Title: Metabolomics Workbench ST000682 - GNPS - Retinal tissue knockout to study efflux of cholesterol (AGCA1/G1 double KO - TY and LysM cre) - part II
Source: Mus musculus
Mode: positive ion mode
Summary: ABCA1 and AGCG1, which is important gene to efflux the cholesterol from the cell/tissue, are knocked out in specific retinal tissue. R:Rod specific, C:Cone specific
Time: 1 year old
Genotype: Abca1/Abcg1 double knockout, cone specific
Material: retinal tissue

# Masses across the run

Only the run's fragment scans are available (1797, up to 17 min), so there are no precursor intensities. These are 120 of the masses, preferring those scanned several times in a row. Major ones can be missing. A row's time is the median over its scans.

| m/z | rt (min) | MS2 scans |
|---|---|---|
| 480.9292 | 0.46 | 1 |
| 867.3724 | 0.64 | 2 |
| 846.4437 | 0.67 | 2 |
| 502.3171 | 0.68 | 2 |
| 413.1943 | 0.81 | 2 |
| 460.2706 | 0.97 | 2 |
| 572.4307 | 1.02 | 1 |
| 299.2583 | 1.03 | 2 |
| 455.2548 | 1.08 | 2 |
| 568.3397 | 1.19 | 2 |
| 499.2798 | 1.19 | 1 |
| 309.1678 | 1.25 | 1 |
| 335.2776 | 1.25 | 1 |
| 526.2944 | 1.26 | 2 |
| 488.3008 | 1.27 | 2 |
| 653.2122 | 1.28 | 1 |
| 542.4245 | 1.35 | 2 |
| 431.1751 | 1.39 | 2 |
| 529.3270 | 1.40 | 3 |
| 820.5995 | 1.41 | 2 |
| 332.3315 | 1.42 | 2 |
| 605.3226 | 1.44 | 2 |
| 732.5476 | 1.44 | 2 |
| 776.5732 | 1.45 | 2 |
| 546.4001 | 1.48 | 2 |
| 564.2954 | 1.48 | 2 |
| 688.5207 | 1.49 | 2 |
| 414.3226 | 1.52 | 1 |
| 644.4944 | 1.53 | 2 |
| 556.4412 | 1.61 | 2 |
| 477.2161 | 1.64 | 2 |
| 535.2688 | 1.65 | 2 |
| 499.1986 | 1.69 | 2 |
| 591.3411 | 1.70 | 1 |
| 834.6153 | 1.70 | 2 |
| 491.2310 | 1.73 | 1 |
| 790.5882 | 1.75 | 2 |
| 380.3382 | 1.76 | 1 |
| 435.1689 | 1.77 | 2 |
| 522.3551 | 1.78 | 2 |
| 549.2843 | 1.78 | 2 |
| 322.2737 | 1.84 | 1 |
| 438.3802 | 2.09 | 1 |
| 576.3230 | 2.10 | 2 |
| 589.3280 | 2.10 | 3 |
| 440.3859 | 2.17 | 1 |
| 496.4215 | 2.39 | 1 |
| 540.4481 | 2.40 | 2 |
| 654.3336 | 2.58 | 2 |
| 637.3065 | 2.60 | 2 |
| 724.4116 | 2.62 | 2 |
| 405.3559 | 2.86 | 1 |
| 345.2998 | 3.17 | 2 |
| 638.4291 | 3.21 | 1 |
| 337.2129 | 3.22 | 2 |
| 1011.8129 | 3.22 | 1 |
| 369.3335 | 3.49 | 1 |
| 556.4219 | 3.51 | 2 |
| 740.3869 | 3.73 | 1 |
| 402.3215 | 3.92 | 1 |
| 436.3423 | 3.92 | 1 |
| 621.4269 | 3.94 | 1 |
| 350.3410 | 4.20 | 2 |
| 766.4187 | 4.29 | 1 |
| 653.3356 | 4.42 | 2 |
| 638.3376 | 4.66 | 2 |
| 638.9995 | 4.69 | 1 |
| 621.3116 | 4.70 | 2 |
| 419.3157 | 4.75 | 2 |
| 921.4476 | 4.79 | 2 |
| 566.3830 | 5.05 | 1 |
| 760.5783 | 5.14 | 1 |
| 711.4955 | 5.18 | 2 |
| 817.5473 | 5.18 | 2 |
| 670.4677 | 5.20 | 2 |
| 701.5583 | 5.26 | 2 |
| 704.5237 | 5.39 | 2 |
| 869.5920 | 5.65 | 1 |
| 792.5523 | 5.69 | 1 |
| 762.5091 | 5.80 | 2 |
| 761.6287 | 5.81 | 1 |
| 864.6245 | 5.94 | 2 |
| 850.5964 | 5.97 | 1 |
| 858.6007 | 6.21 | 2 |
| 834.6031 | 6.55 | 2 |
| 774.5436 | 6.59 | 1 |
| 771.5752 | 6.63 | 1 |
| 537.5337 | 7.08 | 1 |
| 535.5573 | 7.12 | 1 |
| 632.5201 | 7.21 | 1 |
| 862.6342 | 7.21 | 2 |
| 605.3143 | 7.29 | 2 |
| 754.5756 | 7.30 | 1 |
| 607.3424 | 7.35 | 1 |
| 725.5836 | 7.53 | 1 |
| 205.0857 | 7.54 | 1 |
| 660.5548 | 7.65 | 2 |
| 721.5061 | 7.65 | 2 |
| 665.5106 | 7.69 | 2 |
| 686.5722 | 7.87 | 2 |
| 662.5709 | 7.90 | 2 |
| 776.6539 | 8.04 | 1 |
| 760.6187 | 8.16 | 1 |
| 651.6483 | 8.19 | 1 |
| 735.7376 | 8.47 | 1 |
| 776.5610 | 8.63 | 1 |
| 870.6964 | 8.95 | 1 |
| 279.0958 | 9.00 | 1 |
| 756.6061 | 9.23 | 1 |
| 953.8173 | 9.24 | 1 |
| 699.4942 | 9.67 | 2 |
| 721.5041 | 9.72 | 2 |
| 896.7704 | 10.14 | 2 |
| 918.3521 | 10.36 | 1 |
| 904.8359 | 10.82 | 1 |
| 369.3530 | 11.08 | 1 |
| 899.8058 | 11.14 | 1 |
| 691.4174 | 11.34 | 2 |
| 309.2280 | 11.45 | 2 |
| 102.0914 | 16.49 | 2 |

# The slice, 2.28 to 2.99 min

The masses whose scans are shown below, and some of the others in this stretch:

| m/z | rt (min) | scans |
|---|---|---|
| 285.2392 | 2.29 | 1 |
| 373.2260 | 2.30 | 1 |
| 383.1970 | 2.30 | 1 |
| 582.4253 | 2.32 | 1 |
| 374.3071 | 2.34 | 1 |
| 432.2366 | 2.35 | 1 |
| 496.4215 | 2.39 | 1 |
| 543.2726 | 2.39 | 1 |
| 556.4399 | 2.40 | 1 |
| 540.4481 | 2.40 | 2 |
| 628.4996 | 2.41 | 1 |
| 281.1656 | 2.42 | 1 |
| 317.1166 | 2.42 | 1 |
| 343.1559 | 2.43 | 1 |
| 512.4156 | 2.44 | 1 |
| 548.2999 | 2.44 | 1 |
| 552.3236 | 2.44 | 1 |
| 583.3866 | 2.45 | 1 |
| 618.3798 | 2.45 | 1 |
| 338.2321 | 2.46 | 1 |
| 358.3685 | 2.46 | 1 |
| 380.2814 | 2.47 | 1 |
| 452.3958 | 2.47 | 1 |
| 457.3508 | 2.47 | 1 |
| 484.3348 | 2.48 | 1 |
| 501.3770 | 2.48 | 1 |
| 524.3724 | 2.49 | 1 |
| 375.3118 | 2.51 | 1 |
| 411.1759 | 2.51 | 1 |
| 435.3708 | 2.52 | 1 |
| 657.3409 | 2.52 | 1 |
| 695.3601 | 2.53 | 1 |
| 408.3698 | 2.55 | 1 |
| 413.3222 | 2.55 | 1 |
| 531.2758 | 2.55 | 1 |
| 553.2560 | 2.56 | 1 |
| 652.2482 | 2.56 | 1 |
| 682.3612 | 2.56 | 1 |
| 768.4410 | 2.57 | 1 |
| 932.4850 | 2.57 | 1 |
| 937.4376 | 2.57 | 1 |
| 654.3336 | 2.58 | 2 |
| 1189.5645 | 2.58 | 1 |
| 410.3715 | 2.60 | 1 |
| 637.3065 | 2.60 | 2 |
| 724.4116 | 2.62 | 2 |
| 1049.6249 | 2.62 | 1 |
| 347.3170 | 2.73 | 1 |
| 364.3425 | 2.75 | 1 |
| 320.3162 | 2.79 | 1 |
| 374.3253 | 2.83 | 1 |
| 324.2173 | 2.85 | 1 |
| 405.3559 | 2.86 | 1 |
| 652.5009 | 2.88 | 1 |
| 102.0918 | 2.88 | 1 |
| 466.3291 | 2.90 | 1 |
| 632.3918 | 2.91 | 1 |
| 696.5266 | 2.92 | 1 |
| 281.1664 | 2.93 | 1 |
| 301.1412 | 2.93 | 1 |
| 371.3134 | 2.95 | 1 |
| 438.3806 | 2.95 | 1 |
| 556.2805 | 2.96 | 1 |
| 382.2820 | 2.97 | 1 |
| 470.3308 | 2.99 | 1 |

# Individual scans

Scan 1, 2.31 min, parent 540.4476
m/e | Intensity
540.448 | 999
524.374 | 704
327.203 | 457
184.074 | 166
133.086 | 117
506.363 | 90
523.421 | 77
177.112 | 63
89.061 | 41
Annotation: C28H62NO8+; most likely C28H58O8 as [M+NH4]+. No structure assigned. (p = 0.82).
Annotated peaks:
  540.448 = C28H62NO8+ (precursor)
  523.421 = C28H59O8+ (loss of NH3)
  327.203 = C14H31O8+
Chance of each structure for C28H58O8 [M+NH4]+:
  CCCCCCCCCCCCCCOCCOCCOCCOCCOCCOCCOCCO: 0.41
  CCCCCCCCCCCCC(C)OCCOCCOCCOCCOCCOCCOCCO (in silico): 0.06
  none of these: 0.53

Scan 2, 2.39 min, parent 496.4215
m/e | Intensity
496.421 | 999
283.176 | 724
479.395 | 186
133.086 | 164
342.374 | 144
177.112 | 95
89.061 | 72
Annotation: C26H58NO7+; most likely C26H54O7 as [M+NH4]+. No structure assigned. (p = 0.98). Class: Organooxygen compounds.
Annotated peaks:
  496.421 = C26H58NO7+ (precursor)
  479.395 = C26H55O7+ (loss of NH3)
  342.374 = C22H48NO+
  283.176 = C12H27O7+

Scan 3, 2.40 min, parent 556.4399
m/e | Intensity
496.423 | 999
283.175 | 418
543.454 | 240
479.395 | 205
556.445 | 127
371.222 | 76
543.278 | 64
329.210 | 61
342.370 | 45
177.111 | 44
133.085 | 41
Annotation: Tentative composition C28H62NO9+.

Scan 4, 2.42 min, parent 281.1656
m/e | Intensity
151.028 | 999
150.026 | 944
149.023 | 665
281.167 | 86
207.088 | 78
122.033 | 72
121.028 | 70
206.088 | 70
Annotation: Tentative composition C16H23O4+. What was isolated is the M+2 isotope of that ion.

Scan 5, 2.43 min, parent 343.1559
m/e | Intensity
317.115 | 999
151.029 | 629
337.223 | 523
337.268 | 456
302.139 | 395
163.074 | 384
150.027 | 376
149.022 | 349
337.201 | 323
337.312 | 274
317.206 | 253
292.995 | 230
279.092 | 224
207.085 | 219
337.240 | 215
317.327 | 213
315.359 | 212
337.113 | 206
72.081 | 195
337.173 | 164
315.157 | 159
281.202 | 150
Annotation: Fragments with one fitting formula: 72.081 C4H10N+.

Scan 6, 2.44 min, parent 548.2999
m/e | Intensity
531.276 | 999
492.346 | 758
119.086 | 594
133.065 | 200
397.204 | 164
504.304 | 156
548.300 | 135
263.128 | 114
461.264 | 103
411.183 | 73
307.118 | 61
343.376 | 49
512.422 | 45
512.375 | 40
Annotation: C33H42NO6+; most likely C33H38O6 as [M+NH4]+. No structure assigned. (p = 0.85).
Annotated peaks:
  548.300 = C33H42NO6+ (precursor)
  531.276 = C33H39O6+ (loss of NH3)
  397.204 = C27H27NO2+•
  307.118 = C16H19O6+
  263.128 = C15H19O4+
  133.065 = C9H9O+
  119.086 = C9H11+

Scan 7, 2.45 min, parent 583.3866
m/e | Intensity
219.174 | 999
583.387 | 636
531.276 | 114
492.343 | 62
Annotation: Tentative formulas, best first: C32H55O9+, score 0.20; C33H51N4O5+, score 0.17.

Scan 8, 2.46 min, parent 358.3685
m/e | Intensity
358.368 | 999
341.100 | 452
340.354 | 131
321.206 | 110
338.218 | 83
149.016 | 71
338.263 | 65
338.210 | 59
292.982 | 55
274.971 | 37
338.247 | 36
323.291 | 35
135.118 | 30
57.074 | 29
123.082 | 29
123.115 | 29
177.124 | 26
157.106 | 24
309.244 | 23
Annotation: Tentative composition C22H48NO2+.

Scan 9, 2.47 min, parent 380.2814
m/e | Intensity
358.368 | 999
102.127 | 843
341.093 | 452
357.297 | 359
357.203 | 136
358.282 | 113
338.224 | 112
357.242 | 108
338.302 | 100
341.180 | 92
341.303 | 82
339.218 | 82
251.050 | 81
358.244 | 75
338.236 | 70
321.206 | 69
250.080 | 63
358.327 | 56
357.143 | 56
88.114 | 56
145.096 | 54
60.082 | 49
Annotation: Fragments with one fitting formula: 145.096 C6H13N2O2+, 102.127 C6H16N+.

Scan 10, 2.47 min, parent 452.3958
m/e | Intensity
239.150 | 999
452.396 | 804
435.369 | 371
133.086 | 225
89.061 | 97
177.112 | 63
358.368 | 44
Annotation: C24H54NO6+; most likely C24H50O6 as [M+NH4]+. No structure assigned. (p = 0.98). Class: Organooxygen compounds.
Annotated peaks:
  452.396 = C24H54NO6+ (precursor)
  435.369 = C24H51O6+ (loss of NH3)
  358.368 = C22H48NO2+ (loss of C2H6O4)
  239.150 = C10H23O6+
Chance of each structure for C24H50O6 [M+NH4]+:
  CCCCCCCCCCCCCCOCCOCCOCCOCCOCCO: 0.43
  CCCCCCCCCCCCC(C)OCCOCCOCCOCCOCCO (in silico): 0.05
  none of these: 0.52

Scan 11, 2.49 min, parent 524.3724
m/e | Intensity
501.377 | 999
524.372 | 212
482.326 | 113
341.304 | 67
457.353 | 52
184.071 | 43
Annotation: Ion formula C26H55NO7P+; adduct and structure open. Much of the strong signal is not assigned to this ion.

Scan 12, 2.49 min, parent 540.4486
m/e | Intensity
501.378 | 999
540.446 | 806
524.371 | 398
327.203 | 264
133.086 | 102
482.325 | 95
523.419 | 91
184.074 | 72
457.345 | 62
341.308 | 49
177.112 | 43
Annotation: Tentative composition C28H62NO8+. Much of the strong signal is not assigned to this ion.

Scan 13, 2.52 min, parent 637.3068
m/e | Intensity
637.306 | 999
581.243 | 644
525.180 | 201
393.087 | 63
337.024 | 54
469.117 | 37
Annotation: Tentative composition C33H51O8P2+. Another ion of the same compound would help confirm this. (p = 0.74).
Annotated peaks:
  637.306 = C33H51O8P2+ (precursor)
  581.243 = C29H43O8P2+ (loss of C4H8)
  525.180 = C25H35O8P2+
  469.117 = C21H27O8P2+
  393.087 = C15H23O8P2+
  337.024 = C11H15O8P2+

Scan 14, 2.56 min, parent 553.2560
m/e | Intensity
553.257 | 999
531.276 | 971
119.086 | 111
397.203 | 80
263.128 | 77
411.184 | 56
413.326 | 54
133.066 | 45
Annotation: Tentative composition C33H38NaO6+. Another ion of the same compound would help confirm this.

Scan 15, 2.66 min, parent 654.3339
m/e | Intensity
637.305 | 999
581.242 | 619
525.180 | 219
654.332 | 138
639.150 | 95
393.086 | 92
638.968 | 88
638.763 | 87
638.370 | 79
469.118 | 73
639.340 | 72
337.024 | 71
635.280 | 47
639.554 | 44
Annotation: [M+NH4]+ of C33H50O8P2; best candidate, uncertain: CC(C)(C)c1ccc(OP2(=O)OCC3(CO2)COP(=O)(Oc2ccc(C(C)(C)C)cc2C(C)(C)C)OC3)c(C(C)(C)C)c1. (p = 0.63).
Annotated peaks:
  654.332 = C33H54NO8P2+ (precursor)
  637.305 = C33H51O8P2+ (loss of NH3)
  581.242 = C29H43O8P2+ (loss of C4H11N)
  525.180 = C25H35O8P2+
  469.118 = C21H27O8P2+
  393.086 = C15H23O8P2+
  337.024 = C11H15O8P2+
Chance of each structure for C33H50O8P2 [M+NH4]+:
  CC(C)(C)c1ccc(OP2(=O)OCC3(CO2)COP(=O)(Oc2ccc(C(C)(C)C)cc2C(C)(C)C)OC3)c(C(C)(C)C)c1: 0.63
  none of these: 0.37

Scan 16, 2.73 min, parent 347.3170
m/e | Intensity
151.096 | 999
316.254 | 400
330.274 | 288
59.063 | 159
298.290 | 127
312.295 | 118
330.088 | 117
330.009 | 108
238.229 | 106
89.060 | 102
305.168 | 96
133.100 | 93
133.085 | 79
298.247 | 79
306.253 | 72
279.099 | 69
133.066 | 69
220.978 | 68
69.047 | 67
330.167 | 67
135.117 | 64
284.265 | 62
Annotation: Tentative composition C20H43O4+. This scan alone may not settle the call.

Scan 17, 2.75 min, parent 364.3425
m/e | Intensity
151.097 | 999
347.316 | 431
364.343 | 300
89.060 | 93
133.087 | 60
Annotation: Likely 2-[2-(2-tetradecoxyethoxy)ethoxy]ethanol, CCCCCCCCCCCCCCOCCOCCOCCO or a close isomer (C20H42O4, [M+NH4]+). (p = 0.72). Class: Organooxygen compounds.
Annotated peaks:
  364.343 = C20H46NO4+ (precursor)
  347.316 = C20H43O4+ (loss of NH3)
  151.097 = C6H15O4+

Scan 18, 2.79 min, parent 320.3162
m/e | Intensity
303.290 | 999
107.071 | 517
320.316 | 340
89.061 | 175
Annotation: Tentatively 2-(2-tetradecoxyethoxy)ethanol, CCCCCCCCCCCCCCOCCOCCO or a related isomer (C18H38O3, [M+NH4]+). (p = 0.62).
Annotated peaks:
  320.316 = C18H42NO3+ (precursor)
  303.290 = C18H39O3+ (loss of NH3)
  107.071 = C4H11O3+

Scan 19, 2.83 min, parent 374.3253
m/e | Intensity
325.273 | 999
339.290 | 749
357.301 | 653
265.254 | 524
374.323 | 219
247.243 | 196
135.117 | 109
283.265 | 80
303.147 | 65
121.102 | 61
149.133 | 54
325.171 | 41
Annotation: Probably MG 18:1, C21H40O4, as [M+NH4]+. (p = 0.71).
Annotated peaks:
  374.323 = C21H44NO4+ (precursor)
  357.301 = C21H41O4+ (loss of NH3)
  339.290 = C21H39O3+ (loss of H2O + NH3)
  325.273 = C20H37O3+
  265.254 = C18H33O+
  247.243 = C18H31+
  149.133 = C11H17+
  135.117 = C10H15+
  121.102 = C9H13+

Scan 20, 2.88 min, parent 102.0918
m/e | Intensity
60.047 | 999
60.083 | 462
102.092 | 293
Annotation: Tentative composition C5H12NO+. Much of the strong signal is not assigned to this ion.

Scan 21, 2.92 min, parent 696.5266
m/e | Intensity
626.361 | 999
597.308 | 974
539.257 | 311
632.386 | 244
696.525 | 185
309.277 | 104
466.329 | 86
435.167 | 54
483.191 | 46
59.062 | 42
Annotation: Tentative composition C36H74NO11+. This scan alone may not settle the call. Much of the strong signal is not assigned to this ion.

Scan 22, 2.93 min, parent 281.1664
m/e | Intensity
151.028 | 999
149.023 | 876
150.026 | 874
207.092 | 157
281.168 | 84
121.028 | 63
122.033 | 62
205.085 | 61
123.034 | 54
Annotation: Tentative composition C16H23O4+. What was isolated is the M+2 isotope of that ion.

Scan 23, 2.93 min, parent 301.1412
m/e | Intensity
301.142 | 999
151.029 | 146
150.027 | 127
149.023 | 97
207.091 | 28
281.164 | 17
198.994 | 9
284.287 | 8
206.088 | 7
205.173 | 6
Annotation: Ion formula C16H22NaO4+; adduct and structure open.

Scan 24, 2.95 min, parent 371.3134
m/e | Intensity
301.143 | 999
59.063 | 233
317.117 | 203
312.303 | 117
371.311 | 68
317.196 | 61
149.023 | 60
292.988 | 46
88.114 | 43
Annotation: Tentative composition C22H43O4+. This scan alone may not settle the call. Much of the strong signal is not assigned to this ion.

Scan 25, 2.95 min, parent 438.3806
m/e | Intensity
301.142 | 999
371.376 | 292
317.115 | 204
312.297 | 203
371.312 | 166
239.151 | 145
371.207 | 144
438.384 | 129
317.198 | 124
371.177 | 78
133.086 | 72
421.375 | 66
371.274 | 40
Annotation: Tentative composition C23H52NO6+. The call may need more than this one scan. Much of the strong signal is not assigned to this ion.

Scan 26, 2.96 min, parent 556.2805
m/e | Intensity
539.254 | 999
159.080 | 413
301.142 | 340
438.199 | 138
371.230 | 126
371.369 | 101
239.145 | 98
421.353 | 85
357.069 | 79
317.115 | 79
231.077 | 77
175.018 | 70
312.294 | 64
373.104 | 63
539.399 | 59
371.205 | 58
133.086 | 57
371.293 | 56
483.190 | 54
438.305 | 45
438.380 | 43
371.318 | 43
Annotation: Neutral losses: NH3 to 539.254. Tentative formulas, best first: C31H37F3N3O3+, score 0.14.

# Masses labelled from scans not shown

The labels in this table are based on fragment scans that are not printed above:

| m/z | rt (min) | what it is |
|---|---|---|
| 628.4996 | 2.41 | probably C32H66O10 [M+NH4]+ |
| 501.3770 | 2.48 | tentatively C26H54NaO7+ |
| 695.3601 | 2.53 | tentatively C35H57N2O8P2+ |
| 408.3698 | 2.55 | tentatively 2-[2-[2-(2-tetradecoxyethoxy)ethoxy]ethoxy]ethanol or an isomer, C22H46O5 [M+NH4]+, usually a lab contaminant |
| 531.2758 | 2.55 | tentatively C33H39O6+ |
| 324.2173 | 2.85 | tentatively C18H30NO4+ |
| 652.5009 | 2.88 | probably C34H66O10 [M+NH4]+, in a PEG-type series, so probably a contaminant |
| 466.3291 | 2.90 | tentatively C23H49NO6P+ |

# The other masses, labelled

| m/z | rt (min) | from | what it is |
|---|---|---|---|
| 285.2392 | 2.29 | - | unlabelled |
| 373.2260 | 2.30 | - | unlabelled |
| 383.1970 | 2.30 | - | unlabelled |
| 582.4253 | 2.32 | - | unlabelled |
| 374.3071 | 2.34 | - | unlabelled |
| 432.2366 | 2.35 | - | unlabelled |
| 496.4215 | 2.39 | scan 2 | probably C26H54O7 [M+NH4]+, in a PEG-type series, so probably a contaminant |
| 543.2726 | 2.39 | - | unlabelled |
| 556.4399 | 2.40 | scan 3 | tentatively C28H62NO9+ |
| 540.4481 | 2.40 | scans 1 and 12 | probably C28H58O8 [M+NH4]+, in a PEG-type series, so probably a contaminant |
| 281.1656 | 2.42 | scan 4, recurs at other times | perhaps an isotope peak of C16H23O4+ (perhaps background, or a peak's tail) |
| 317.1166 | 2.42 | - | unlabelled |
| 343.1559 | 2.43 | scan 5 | unlabelled |
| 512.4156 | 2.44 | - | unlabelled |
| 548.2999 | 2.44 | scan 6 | probably C33H38O6 [M+NH4]+ |
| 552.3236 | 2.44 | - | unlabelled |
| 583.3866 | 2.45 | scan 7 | unlabelled |
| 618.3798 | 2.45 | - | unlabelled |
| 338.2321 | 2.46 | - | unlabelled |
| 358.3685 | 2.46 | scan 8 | tentatively C22H48NO2+ |
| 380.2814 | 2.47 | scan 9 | unlabelled |
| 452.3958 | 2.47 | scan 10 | probably C24H50O6 [M+NH4]+, in a PEG-type series, so probably a contaminant |
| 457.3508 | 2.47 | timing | probably [M+Na]+ of the molecule that gives 452.3958 (C24H50O6), in a PEG-type series, so probably a contaminant |
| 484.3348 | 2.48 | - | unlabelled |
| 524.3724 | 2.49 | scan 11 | probably C26H55NO7P+ (the spectrum may be mixed) |
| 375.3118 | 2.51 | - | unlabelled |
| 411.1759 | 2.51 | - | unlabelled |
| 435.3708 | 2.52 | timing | probably [M+H]+ of the molecule that gives 452.3958 (C24H50O6), in a PEG-type series, so probably a contaminant |
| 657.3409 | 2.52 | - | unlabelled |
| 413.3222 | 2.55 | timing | probably [M+Na]+ of the molecule that gives 408.3698 (C22H46O5), usually a lab contaminant |
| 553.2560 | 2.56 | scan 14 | tentatively C33H38NaO6+ |
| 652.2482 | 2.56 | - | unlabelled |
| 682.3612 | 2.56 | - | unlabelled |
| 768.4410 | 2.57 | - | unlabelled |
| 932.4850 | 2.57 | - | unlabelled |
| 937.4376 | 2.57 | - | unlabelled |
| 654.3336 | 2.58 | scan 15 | tentatively CC(C)(C)c1ccc(OP2(=O)OCC3(CO2)COP(=O)(Oc2ccc(C(C)(C)C)cc2C(C)(C)C)OC3)c(C(C)(C)C)c1, C33H50O8P2 [M+NH4]+, usually a lab contaminant |
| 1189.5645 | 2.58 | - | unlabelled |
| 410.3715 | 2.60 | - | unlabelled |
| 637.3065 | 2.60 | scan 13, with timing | probably [M+H]+ of the molecule that gives 654.3336 (C33H50O8P2), usually a lab contaminant |
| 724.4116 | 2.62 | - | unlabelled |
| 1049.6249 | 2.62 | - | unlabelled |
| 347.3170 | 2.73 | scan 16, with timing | probably [M+H]+ of the molecule that gives 364.3425 (likely 2-[2-(2-tetradecoxyethoxy)ethoxy]ethanol or an isomer), usually a lab contaminant |
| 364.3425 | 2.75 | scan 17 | likely 2-[2-(2-tetradecoxyethoxy)ethoxy]ethanol or an isomer, C20H42O4 [M+NH4]+, usually a lab contaminant |
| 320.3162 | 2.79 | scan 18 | tentatively 2-(2-tetradecoxyethoxy)ethanol or an isomer, C18H38O3 [M+NH4]+, usually a lab contaminant |
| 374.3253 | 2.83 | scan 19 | likely MG 18:1, C21H40O4 [M+NH4]+ |
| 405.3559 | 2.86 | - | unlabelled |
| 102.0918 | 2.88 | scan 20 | tentatively C5H12NO+ (the spectrum may be mixed) |
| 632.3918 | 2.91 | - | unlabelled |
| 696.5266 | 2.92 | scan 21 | tentatively C36H74NO11+ (the spectrum may be mixed), in a PEG-type series, so probably a contaminant |
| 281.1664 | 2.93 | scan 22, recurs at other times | perhaps an isotope peak of C16H23O4+ (perhaps background, or a peak's tail) |
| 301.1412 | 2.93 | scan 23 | probably C16H22NaO4+ |
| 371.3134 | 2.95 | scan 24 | tentatively C22H43O4+ (the spectrum may be mixed) |
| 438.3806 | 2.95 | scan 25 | tentatively C23H52NO6+ (the spectrum may be mixed) |
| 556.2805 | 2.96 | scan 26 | unlabelled |
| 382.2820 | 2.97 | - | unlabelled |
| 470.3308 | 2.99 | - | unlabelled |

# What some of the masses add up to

- At 2.47 min, 3 masses probably come from one molecule, C24H50O6, in a PEG-type series, so probably a contaminant: 452.3958 [M+NH4]+, 435.3708 [M+H]+ and 457.3508 [M+Na]+.
- At 2.55 min, 2 masses probably come from one molecule, tentatively 2-[2-[2-(2-tetradecoxyethoxy)ethoxy]ethoxy]ethanol or an isomer (C22H46O5), usually a lab contaminant: 408.3698 [M+NH4]+ and 413.3222 [M+Na]+.
- At 2.58 min, 2 masses probably come from one molecule, tentatively CC(C)(C)c1ccc(OP2(=O)OCC3(CO2)COP(=O)(Oc2ccc(C(C)(C)C)cc2C(C)(C)C)OC3)c(C(C)(C)C)c1 (C33H50O8P2), usually a lab contaminant: 654.3336 [M+NH4]+ and 637.3065 [M+H]+.
- At 2.75 min, 2 masses probably come from one molecule, likely 2-[2-(2-tetradecoxyethoxy)ethoxy]ethanol or an isomer (C20H42O4), usually a lab contaminant: 364.3425 [M+NH4]+ and 347.3170 [M+H]+.